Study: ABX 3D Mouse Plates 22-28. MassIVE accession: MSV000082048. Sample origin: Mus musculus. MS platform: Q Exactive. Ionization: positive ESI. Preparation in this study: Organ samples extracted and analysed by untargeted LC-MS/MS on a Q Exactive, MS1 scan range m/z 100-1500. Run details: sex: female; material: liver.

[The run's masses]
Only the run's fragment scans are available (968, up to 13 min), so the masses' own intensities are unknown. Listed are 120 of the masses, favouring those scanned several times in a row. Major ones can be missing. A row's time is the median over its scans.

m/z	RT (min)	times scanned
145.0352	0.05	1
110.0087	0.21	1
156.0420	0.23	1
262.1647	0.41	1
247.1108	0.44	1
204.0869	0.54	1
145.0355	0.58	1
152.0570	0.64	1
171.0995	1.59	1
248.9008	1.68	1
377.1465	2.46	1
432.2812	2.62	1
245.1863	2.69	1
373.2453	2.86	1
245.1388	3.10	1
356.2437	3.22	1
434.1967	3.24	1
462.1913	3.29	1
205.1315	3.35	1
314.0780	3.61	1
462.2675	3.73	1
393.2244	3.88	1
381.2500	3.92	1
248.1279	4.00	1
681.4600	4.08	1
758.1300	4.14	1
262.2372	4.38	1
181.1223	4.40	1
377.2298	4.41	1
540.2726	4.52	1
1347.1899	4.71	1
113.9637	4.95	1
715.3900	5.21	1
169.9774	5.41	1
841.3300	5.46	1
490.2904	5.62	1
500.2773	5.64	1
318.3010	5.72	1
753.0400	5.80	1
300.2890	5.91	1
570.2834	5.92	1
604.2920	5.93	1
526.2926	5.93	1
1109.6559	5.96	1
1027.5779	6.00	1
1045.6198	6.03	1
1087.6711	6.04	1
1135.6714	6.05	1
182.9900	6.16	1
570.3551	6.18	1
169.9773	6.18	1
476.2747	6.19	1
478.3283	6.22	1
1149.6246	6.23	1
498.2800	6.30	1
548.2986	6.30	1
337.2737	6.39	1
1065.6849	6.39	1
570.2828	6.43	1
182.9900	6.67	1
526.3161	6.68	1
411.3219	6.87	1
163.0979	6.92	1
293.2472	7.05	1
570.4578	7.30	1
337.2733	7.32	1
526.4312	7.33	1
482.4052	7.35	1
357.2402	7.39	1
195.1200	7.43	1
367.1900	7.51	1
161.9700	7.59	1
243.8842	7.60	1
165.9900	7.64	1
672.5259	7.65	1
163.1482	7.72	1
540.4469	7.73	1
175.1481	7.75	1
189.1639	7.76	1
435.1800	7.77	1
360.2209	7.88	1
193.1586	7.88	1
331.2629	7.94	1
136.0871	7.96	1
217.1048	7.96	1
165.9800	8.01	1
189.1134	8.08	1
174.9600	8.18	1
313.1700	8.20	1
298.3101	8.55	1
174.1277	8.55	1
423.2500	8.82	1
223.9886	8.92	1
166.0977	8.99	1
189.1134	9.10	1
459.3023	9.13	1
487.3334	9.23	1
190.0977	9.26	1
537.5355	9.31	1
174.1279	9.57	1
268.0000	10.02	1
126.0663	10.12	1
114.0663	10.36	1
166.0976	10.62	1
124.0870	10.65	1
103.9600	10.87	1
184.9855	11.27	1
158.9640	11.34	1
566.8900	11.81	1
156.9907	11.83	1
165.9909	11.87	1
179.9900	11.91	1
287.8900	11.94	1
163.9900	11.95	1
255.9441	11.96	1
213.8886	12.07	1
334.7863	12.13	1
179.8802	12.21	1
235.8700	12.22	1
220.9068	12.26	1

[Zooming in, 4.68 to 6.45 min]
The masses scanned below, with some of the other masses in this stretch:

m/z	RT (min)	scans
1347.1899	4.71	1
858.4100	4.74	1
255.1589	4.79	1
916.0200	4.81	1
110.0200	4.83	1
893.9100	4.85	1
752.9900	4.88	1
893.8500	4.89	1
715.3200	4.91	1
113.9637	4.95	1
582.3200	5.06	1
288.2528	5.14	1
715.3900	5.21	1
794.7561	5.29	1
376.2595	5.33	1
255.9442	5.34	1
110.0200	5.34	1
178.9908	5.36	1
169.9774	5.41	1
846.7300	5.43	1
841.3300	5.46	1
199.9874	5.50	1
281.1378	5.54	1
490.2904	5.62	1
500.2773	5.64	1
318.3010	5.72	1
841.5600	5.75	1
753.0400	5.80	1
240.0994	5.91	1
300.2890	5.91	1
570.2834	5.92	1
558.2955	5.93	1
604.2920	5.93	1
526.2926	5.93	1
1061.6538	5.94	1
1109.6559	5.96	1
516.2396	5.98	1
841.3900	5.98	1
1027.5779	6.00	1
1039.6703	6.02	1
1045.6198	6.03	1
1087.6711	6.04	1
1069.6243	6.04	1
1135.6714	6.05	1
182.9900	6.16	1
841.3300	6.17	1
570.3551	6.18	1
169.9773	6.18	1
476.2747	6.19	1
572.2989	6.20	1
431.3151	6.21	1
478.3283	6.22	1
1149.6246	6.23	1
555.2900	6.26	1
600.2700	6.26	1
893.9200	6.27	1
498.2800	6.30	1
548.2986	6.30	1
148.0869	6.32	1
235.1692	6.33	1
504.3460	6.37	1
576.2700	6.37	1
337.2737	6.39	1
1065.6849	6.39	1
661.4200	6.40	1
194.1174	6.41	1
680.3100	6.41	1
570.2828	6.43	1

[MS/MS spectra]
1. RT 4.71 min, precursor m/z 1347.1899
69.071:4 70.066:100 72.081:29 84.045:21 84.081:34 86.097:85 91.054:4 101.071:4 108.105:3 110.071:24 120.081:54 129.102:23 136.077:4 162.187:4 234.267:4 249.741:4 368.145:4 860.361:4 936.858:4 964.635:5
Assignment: By mass alone: 120.081 C8H10N+, 110.071 C5H8N3+, 86.097 C5H12N+, 84.081 C5H10N+, 84.045 C4H6NO+, 72.081 C4H10N+, 70.066 C4H8N+. Commonly read as 120.081 (phenylalanine immonium), 110.071 (histidine immonium), 86.097 (leucine or isoleucine immonium), though other structures fit. No formula scored well. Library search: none.

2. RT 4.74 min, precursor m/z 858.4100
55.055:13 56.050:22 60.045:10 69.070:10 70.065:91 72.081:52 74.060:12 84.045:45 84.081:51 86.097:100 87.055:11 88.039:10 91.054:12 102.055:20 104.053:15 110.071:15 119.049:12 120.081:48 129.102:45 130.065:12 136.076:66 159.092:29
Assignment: By mass alone: 159.092 C10H11N2+, 136.076 C8H10NO+, 130.065 C9H8N+, 129.102 C6H13N2O+, 120.081 C8H10N+, 110.071 C5H8N3+, 102.055 C4H8NO2+, 91.054 C7H7+, 88.039 C3H6NO2+, 87.055 C3H7N2O+, 86.097 C5H12N+, 84.081 C5H10N+, 84.045 C4H6NO+, 74.060 C3H8NO+, 72.081 C4H10N+, 70.065 C4H8N+, 69.070 C5H9+, 60.045 C2H6NO+, 56.050 C3H6N+, 55.055 C4H7+. Commonly read as 159.092 (tryptophan immonium), 136.076 (tyrosine immonium), 120.081 (phenylalanine immonium), though other structures fit. No formula scored well. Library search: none.

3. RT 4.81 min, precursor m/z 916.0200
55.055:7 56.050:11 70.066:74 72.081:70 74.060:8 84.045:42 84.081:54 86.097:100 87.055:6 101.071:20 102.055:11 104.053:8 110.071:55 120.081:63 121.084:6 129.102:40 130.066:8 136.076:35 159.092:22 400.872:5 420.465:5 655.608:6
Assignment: By mass alone: 159.092 C10H11N2+, 136.076 C8H10NO+, 130.066 C9H8N+, 129.102 C6H13N2O+, 120.081 C8H10N+, 110.071 C5H8N3+, 102.055 C4H8NO2+, 101.071 C4H9N2O+, 87.055 C3H7N2O+, 86.097 C5H12N+, 84.081 C5H10N+, 84.045 C4H6NO+, 74.060 C3H8NO+, 72.081 C4H10N+, 70.066 C4H8N+, 56.050 C3H6N+, 55.055 C4H7+. Commonly read as 159.092 (tryptophan immonium), 136.076 (tyrosine immonium), 120.081 (phenylalanine immonium), though other structures fit. No formula scored well. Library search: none.

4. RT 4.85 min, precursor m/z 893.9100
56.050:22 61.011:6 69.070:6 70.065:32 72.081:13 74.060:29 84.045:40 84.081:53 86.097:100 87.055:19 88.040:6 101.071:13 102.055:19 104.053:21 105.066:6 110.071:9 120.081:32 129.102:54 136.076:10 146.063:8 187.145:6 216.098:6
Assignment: By mass alone: 136.076 C8H10NO+, 129.102 C6H13N2O+, 120.081 C8H10N+, 110.071 C5H8N3+, 105.066 C3H9N2O2+, 102.055 C4H8NO2+, 101.071 C4H9N2O+, 88.040 C3H6NO2+, 87.055 C3H7N2O+, 86.097 C5H12N+, 84.081 C5H10N+, 84.045 C4H6NO+, 74.060 C3H8NO+, 72.081 C4H10N+, 70.065 C4H8N+, 69.070 C5H9+, 56.050 C3H6N+. Commonly read as 120.081 (phenylalanine immonium), 86.097 (leucine or isoleucine immonium), 84.081 (lysine or pipecolate immonium), though other structures fit. No formula scored well. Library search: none.

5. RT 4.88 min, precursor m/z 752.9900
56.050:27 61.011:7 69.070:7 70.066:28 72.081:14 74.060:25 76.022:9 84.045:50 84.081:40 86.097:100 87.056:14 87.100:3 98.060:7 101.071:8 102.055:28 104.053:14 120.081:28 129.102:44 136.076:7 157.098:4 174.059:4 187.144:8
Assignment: By mass alone: 136.076 C8H10NO+, 129.102 C6H13N2O+, 120.081 C8H10N+, 102.055 C4H8NO2+, 101.071 C4H9N2O+, 98.060 C5H8NO+, 87.056 C3H7N2O+, 86.097 C5H12N+, 84.081 C5H10N+, 84.045 C4H6NO+, 74.060 C3H8NO+, 72.081 C4H10N+, 70.066 C4H8N+, 69.070 C5H9+, 56.050 C3H6N+. Commonly read as 120.081 (phenylalanine immonium), 86.097 (leucine or isoleucine immonium), 84.081 (lysine or pipecolate immonium), though other structures fit. No formula scored well. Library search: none.

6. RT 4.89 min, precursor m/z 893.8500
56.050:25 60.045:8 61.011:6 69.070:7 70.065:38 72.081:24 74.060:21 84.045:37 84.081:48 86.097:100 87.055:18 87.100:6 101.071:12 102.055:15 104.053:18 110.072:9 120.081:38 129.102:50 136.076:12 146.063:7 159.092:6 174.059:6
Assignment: By mass alone: 159.092 C10H11N2+, 136.076 C8H10NO+, 129.102 C6H13N2O+, 120.081 C8H10N+, 102.055 C4H8NO2+, 101.071 C4H9N2O+, 87.055 C3H7N2O+, 86.097 C5H12N+, 84.081 C5H10N+, 84.045 C4H6NO+, 74.060 C3H8NO+, 72.081 C4H10N+, 70.065 C4H8N+, 69.070 C5H9+, 60.045 C2H6NO+, 56.050 C3H6N+. Commonly read as 120.081 (phenylalanine immonium), 86.097 (leucine or isoleucine immonium), 84.081 (lysine or pipecolate immonium), though other structures fit. No formula scored well. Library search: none.

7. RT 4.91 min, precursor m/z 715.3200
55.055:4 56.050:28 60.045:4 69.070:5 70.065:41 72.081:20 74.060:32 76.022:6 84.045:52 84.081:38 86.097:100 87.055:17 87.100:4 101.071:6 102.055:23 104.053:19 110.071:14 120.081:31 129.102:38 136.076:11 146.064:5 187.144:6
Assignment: By mass alone: 136.076 C8H10NO+, 129.102 C6H13N2O+, 120.081 C8H10N+, 110.071 C5H8N3+, 102.055 C4H8NO2+, 101.071 C4H9N2O+, 87.055 C3H7N2O+, 86.097 C5H12N+, 84.081 C5H10N+, 84.045 C4H6NO+, 74.060 C3H8NO+, 72.081 C4H10N+, 70.065 C4H8N+, 56.050 C3H6N+. Commonly read as 120.081 (phenylalanine immonium), 86.097 (leucine or isoleucine immonium), 84.081 (lysine or pipecolate immonium), though other structures fit. No formula scored well. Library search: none.

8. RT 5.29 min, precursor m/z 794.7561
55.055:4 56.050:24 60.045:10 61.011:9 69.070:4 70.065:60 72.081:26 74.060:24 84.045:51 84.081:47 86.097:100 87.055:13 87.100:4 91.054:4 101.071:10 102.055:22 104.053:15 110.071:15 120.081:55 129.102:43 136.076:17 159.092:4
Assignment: By mass alone: 136.076 C8H10NO+, 129.102 C6H13N2O+, 120.081 C8H10N+, 110.071 C5H8N3+, 102.055 C4H8NO2+, 101.071 C4H9N2O+, 87.055 C3H7N2O+, 86.097 C5H12N+, 84.081 C5H10N+, 84.045 C4H6NO+, 74.060 C3H8NO+, 72.081 C4H10N+, 70.065 C4H8N+, 60.045 C2H6NO+, 56.050 C3H6N+. Commonly read as 136.076 (tyrosine immonium), 120.081 (phenylalanine immonium), 86.097 (leucine or isoleucine immonium), though other structures fit. No formula scored well. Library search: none.

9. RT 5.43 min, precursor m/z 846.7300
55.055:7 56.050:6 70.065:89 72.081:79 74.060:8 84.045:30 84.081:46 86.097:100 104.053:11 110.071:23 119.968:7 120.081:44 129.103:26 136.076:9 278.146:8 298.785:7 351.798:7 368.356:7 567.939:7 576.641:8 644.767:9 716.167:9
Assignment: By mass alone: 136.076 C8H10NO+, 129.103 C6H13N2O+, 120.081 C8H10N+, 110.071 C5H8N3+, 86.097 C5H12N+, 84.081 C5H10N+, 84.045 C4H6NO+, 74.060 C3H8NO+, 72.081 C4H10N+, 70.065 C4H8N+, 56.050 C3H6N+, 55.055 C4H7+. Commonly read as 120.081 (phenylalanine immonium), 110.071 (histidine immonium), 86.097 (leucine or isoleucine immonium), though other structures fit. No formula scored well. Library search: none.

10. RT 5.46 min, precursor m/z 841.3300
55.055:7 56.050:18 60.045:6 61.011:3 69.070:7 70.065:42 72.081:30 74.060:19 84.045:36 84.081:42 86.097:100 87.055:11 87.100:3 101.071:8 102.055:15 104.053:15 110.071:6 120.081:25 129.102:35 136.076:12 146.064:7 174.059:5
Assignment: By mass alone: 129.102 C6H13N2O+, 120.081 C8H10N+, 110.071 C5H8N3+, 102.055 C4H8NO2+, 101.071 C4H9N2O+, 87.055 C3H7N2O+, 86.097 C5H12N+, 84.081 C5H10N+, 84.045 C4H6NO+, 74.060 C3H8NO+, 72.081 C4H10N+, 70.065 C4H8N+, 69.070 C5H9+, 60.045 C2H6NO+, 56.050 C3H6N+, 55.055 C4H7+. Commonly read as 120.081 (phenylalanine immonium), 86.097 (leucine or isoleucine immonium), 84.081 (lysine or pipecolate immonium), though other structures fit. No formula scored well. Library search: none.

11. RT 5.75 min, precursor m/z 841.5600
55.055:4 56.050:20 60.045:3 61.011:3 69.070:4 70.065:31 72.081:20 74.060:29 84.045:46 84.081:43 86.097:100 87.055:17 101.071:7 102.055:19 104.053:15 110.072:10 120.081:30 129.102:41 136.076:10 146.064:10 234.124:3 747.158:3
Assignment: By mass alone: 136.076 C8H10NO+, 129.102 C6H13N2O+, 120.081 C8H10N+, 102.055 C4H8NO2+, 101.071 C4H9N2O+, 87.055 C3H7N2O+, 86.097 C5H12N+, 84.081 C5H10N+, 84.045 C4H6NO+, 74.060 C3H8NO+, 72.081 C4H10N+, 70.065 C4H8N+, 56.050 C3H6N+. Commonly read as 120.081 (phenylalanine immonium), 86.097 (leucine or isoleucine immonium), 84.081 (lysine or pipecolate immonium), though other structures fit. No formula scored well. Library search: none.

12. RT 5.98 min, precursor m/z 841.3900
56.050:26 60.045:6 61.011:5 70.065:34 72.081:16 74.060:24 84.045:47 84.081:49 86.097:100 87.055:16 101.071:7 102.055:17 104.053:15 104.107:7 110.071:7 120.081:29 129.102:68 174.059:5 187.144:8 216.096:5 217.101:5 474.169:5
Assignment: By mass alone: 129.102 C6H13N2O+, 120.081 C8H10N+, 110.071 C5H8N3+, 104.107 C5H14NO+, 102.055 C4H8NO2+, 101.071 C4H9N2O+, 87.055 C3H7N2O+, 86.097 C5H12N+, 84.081 C5H10N+, 84.045 C4H6NO+, 74.060 C3H8NO+, 72.081 C4H10N+, 70.065 C4H8N+, 60.045 C2H6NO+, 56.050 C3H6N+. Commonly read as 120.081 (phenylalanine immonium), 86.097 (leucine or isoleucine immonium), 84.081 (lysine or pipecolate immonium), though other structures fit. No formula scored well. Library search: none.

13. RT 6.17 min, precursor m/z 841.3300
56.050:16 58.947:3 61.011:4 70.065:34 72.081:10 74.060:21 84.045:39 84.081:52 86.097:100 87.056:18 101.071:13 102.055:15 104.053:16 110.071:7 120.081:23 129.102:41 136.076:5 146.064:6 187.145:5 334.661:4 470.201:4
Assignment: By mass alone: 129.102 C6H13N2O+, 120.081 C8H10N+, 110.071 C5H8N3+, 102.055 C4H8NO2+, 101.071 C4H9N2O+, 87.056 C3H7N2O+, 86.097 C5H12N+, 84.081 C5H10N+, 84.045 C4H6NO+, 74.060 C3H8NO+, 72.081 C4H10N+, 70.065 C4H8N+, 56.050 C3H6N+. Commonly read as 120.081 (phenylalanine immonium), 86.097 (leucine or isoleucine immonium), 84.081 (lysine or pipecolate immonium), though other structures fit. No formula scored well. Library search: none.

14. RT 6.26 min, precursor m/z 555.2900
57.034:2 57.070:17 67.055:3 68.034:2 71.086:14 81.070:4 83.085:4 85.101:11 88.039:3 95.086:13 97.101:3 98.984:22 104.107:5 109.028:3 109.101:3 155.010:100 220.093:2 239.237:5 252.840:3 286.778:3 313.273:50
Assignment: A weak lead: LPI 16:0, C25H49O12P, [M+H-H2O]+.
Assigned peaks:
m/z 57.070 C4H9+
m/z 71.086 C5H11+
m/z 85.101 C6H13+
m/z 95.086 C7H11+
m/z 98.984 H4O4P+
m/z 155.010 C3H8O5P+
m/z 239.237 C16H31O+
m/z 313.273 C19H37O3+

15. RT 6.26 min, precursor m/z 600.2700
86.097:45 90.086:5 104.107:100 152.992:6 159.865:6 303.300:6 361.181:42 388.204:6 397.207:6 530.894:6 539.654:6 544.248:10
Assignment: By mass alone: 104.107 C5H14NO+, 86.097 C5H12N+. Commonly read as 104.107 (choline), 86.097 (leucine or isoleucine immonium), though other structures fit. No formula scored well. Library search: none.

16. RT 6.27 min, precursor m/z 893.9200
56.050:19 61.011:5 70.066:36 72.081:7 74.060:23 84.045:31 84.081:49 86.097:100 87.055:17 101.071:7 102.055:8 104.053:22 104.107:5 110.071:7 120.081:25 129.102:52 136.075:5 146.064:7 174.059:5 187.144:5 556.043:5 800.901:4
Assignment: By mass alone: 129.102 C6H13N2O+, 120.081 C8H10N+, 110.071 C5H8N3+, 104.107 C5H14NO+, 102.055 C4H8NO2+, 101.071 C4H9N2O+, 87.055 C3H7N2O+, 86.097 C5H12N+, 84.081 C5H10N+, 84.045 C4H6NO+, 74.060 C3H8NO+, 72.081 C4H10N+, 70.066 C4H8N+, 56.050 C3H6N+. Commonly read as 120.081 (phenylalanine immonium), 86.097 (leucine or isoleucine immonium), 84.081 (lysine or pipecolate immonium), though other structures fit. No formula scored well. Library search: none.

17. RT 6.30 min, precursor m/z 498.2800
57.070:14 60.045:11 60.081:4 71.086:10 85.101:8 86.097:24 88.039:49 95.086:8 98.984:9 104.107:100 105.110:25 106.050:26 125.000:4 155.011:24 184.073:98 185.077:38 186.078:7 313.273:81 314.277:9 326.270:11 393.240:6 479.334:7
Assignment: By mass alone: 106.050 C3H8NO3+, 104.107 C5H14NO+, 95.086 C7H11+, 88.039 C3H6NO2+, 86.097 C5H12N+, 85.101 C6H13+, 71.086 C5H11+, 60.045 C2H6NO+, 57.070 C4H9+. Commonly read as 104.107 (choline), though other structures fit. No formula scored well. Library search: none.

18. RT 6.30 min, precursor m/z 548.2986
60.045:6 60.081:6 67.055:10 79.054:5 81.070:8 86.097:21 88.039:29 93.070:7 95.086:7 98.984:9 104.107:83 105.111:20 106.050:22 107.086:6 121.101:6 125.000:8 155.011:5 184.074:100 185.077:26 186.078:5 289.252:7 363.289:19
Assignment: A weak lead: LPS 20:3, C26H46NO9P, [M+H]+.
Assigned peaks:
m/z 60.045 C2H6NO+
m/z 60.081 C3H10N+
m/z 67.055 C5H7+
m/z 79.054 C6H7+
m/z 81.070 C6H9+
m/z 86.097 C5H12N+
m/z 88.039 C3H6NO2+
m/z 93.070 C7H9+
m/z 95.086 C7H11+
m/z 98.984 H4O4P+
m/z 104.107 C5H14NO+
m/z 106.050 C3H8NO3+
m/z 107.086 C8H11+
m/z 121.101 C9H13+
m/z 125.000 C2H6O4P+
m/z 155.011 C3H8O5P+
m/z 184.074 C5H15NO4P+
m/z 289.252 C20H33O+
m/z 363.289 C23H39O3+ loss of C3H8NO6P

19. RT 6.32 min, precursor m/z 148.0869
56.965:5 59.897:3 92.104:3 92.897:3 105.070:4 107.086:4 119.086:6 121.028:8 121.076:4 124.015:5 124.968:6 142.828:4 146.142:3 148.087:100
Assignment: Ion formula probably C8H10N3+. A better scan would help confirm this.

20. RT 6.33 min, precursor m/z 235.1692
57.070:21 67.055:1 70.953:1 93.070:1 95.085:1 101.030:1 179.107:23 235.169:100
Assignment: Likely 3,5-Ditert-butyl-4-hydroxybenzaldehyde, CC(C)(C)c1cc(C=O)cc(C(C)(C)C)c1O (C15H22O2, [M+H]+).
Assigned peaks:
m/z 57.070 C4H9+ from *C(C)(C)C
m/z 67.055 C5H7+ loss of C10H16O2
m/z 93.070 C7H9+ loss of C8H14O2
m/z 179.107 C11H15O2+ from *c1cc(C=O)cc(C(C)(C)C)c1O
m/z 235.169 C15H23O2+ (precursor)
Candidates for C15H22O2 [M+H]+, with the chance of each:
3,5-Ditert-butyl-4-hydroxybenzaldehyde, CC(C)(C)c1cc(C=O)cc(C(C)(C)C)c1O 0.88
3,5-Di-tert-butylsalicylaldehyde, CC(C)(C)c1cc(C=O)c(O)c(C(C)(C)C)c1 0.06
other 0.06

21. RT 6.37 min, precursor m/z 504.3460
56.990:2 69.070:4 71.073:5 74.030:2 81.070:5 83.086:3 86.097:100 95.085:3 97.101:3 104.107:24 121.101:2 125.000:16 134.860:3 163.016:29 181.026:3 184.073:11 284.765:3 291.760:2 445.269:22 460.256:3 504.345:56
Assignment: Ion formula probably C26H51NO6P+.
Assigned peaks:
m/z 69.070 C5H9+
m/z 81.070 C6H9+
m/z 86.097 C5H12N+
m/z 104.107 C5H14NO+
m/z 125.000 C2H6O4P+
m/z 163.016 C5H8O4P+
m/z 184.073 C5H15NO4P+
m/z 504.345 C26H51NO6P+ (precursor)

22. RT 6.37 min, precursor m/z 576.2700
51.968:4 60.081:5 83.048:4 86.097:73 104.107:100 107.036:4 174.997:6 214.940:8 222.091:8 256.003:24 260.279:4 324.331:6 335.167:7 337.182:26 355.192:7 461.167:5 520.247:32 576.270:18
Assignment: A weak lead: PE 20:1;O, C25H48NO9P, [M+K]+. Another ion of the same compound would help confirm this.
Assigned peaks:
m/z 60.081 C3H10N+
m/z 86.097 C5H12N+
m/z 104.107 C5H14NO+
m/z 222.091 C15H12NO+
m/z 355.192 C22H27O4+
m/z 576.270 C25H48KNO9P+ (precursor)

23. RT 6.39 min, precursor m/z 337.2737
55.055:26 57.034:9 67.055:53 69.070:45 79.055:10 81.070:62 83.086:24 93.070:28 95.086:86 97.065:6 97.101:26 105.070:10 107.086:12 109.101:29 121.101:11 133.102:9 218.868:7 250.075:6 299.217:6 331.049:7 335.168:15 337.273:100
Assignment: A weak lead: MG 18:2, C21H38O4, [M+H-H2O]+.
Assigned peaks:
m/z 55.055 C4H7+
m/z 57.034 C3H5O+
m/z 67.055 C5H7+
m/z 69.070 C5H9+
m/z 79.055 C6H7+
m/z 81.070 C6H9+
m/z 83.086 C6H11+
m/z 93.070 C7H9+
m/z 95.086 C7H11+
m/z 97.065 C6H9O+
m/z 97.101 C7H13+
m/z 105.070 C8H9+
m/z 107.086 C8H11+
m/z 109.101 C8H13+
m/z 121.101 C9H13+
m/z 133.102 C10H13+
m/z 337.273 C21H37O3+ (precursor)

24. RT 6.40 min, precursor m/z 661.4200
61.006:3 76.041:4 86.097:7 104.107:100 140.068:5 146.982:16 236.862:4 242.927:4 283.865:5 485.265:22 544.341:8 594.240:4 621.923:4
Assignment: By mass alone: 104.107 C5H14NO+, 86.097 C5H12N+. Commonly read as 104.107 (choline), though other structures fit. No formula scored well. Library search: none.

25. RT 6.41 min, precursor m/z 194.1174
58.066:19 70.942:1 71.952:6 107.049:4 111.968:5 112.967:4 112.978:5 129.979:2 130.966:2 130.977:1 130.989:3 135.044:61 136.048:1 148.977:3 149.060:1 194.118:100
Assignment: Likely formula C11H16NO2 ([M]+, ion C11H16NO2+).
Assigned peaks:
m/z 58.066 C3H8N+ loss of C8H8O2
m/z 107.049 C7H7O+ loss of C4H9NO
m/z 135.044 C8H7O2+ loss of C3H9N
m/z 194.118 C11H16NO2+ (precursor)
Candidates for C11H16NO2 [M]+, with the chance of each:
(4-carboxyphenyl)methyl-trimethylazanium, C[N+](C)(C)Cc1ccc(C(=O)O)cc1 0.48
(3-carboxyphenyl)methyl-trimethylazanium, C[N+](C)(C)Cc1cccc(C(=O)O)c1 0.03
other 0.49

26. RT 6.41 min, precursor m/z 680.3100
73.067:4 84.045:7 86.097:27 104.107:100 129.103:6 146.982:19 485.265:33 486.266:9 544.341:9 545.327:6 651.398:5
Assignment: By mass alone: 129.103 C6H13N2O+, 104.107 C5H14NO+, 86.097 C5H12N+, 84.045 C4H6NO+. Commonly read as 104.107 (choline), 86.097 (leucine or isoleucine immonium), though other structures fit. No formula scored well. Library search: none.

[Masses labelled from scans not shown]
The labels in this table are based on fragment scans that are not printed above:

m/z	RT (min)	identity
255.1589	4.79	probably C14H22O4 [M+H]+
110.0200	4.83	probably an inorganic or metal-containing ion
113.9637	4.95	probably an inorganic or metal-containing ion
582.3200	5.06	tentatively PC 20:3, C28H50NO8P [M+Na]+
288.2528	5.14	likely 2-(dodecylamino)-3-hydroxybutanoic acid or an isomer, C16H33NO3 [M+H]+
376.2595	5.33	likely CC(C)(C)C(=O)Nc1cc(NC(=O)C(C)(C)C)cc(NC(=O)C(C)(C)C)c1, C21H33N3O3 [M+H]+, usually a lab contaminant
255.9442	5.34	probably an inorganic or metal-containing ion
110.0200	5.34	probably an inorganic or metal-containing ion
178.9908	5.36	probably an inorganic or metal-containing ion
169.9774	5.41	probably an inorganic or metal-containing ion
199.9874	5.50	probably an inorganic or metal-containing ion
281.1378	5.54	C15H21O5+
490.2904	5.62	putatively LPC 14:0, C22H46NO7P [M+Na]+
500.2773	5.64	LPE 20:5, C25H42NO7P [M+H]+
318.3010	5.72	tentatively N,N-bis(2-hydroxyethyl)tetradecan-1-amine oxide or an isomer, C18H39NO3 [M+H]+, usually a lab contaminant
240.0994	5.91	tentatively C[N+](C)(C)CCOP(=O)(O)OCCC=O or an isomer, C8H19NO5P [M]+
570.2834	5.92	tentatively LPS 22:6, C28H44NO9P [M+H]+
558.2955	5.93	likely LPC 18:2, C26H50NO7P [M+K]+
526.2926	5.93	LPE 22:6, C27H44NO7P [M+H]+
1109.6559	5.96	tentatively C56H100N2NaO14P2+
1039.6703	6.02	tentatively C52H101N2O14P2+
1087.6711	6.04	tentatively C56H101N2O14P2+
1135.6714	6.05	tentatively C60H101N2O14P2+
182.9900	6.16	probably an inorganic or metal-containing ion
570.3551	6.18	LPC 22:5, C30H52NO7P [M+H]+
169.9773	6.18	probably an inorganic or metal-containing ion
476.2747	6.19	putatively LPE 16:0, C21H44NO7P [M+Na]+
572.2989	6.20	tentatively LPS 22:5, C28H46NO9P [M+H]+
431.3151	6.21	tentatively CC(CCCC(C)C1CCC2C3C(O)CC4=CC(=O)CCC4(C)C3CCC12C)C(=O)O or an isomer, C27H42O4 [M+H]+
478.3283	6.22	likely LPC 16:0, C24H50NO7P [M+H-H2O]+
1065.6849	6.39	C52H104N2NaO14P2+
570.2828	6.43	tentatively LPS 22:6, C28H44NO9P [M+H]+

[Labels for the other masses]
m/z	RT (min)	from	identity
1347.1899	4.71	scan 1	no label
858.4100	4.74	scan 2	no label
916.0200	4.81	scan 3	no label
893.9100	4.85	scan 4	no label
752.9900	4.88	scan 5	no label
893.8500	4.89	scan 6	no label
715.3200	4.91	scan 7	no label
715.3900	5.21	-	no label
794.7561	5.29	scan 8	no label
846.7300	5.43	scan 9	no label
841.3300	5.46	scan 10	no label
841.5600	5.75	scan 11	no label
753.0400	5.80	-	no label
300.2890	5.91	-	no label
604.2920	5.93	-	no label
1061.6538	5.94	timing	probably [2M+Na]+ of the molecule that gives 558.2955 (likely LPC 18:2)
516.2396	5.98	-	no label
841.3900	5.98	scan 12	no label
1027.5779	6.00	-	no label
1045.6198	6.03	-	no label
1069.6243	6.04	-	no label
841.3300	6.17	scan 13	no label
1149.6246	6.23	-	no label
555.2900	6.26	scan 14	tentatively LPI 16:0, C25H49O12P [M+H-H2O]+
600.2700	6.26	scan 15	no label
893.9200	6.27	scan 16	no label
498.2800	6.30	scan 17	no label
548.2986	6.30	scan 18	tentatively LPS 20:3, C26H46NO9P [M+H]+
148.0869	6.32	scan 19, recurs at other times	tentatively C8H10N3+ (perhaps background, or a peak's tail)
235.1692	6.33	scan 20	likely 3,5-Ditert-butyl-4-hydroxybenzaldehyde, C15H22O2 [M+H]+, usually a lab contaminant
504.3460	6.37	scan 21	tentatively C26H51NO6P+
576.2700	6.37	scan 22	tentatively PE 20:1;O, C25H48NO9P [M+K]+
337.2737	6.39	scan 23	tentatively MG 18:2, C21H38O4 [M+H-H2O]+
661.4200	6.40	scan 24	no label
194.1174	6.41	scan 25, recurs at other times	probably C11H16NO2 [M]+ (perhaps background, or a peak's tail)
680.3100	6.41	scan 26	no label

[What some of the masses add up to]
- At 5.93 min, 2 masses probably come from one molecule, likely LPC 18:2 (C26H50NO7P): 558.2955 [M+K]+ and 1061.6538 [2M+Na]+.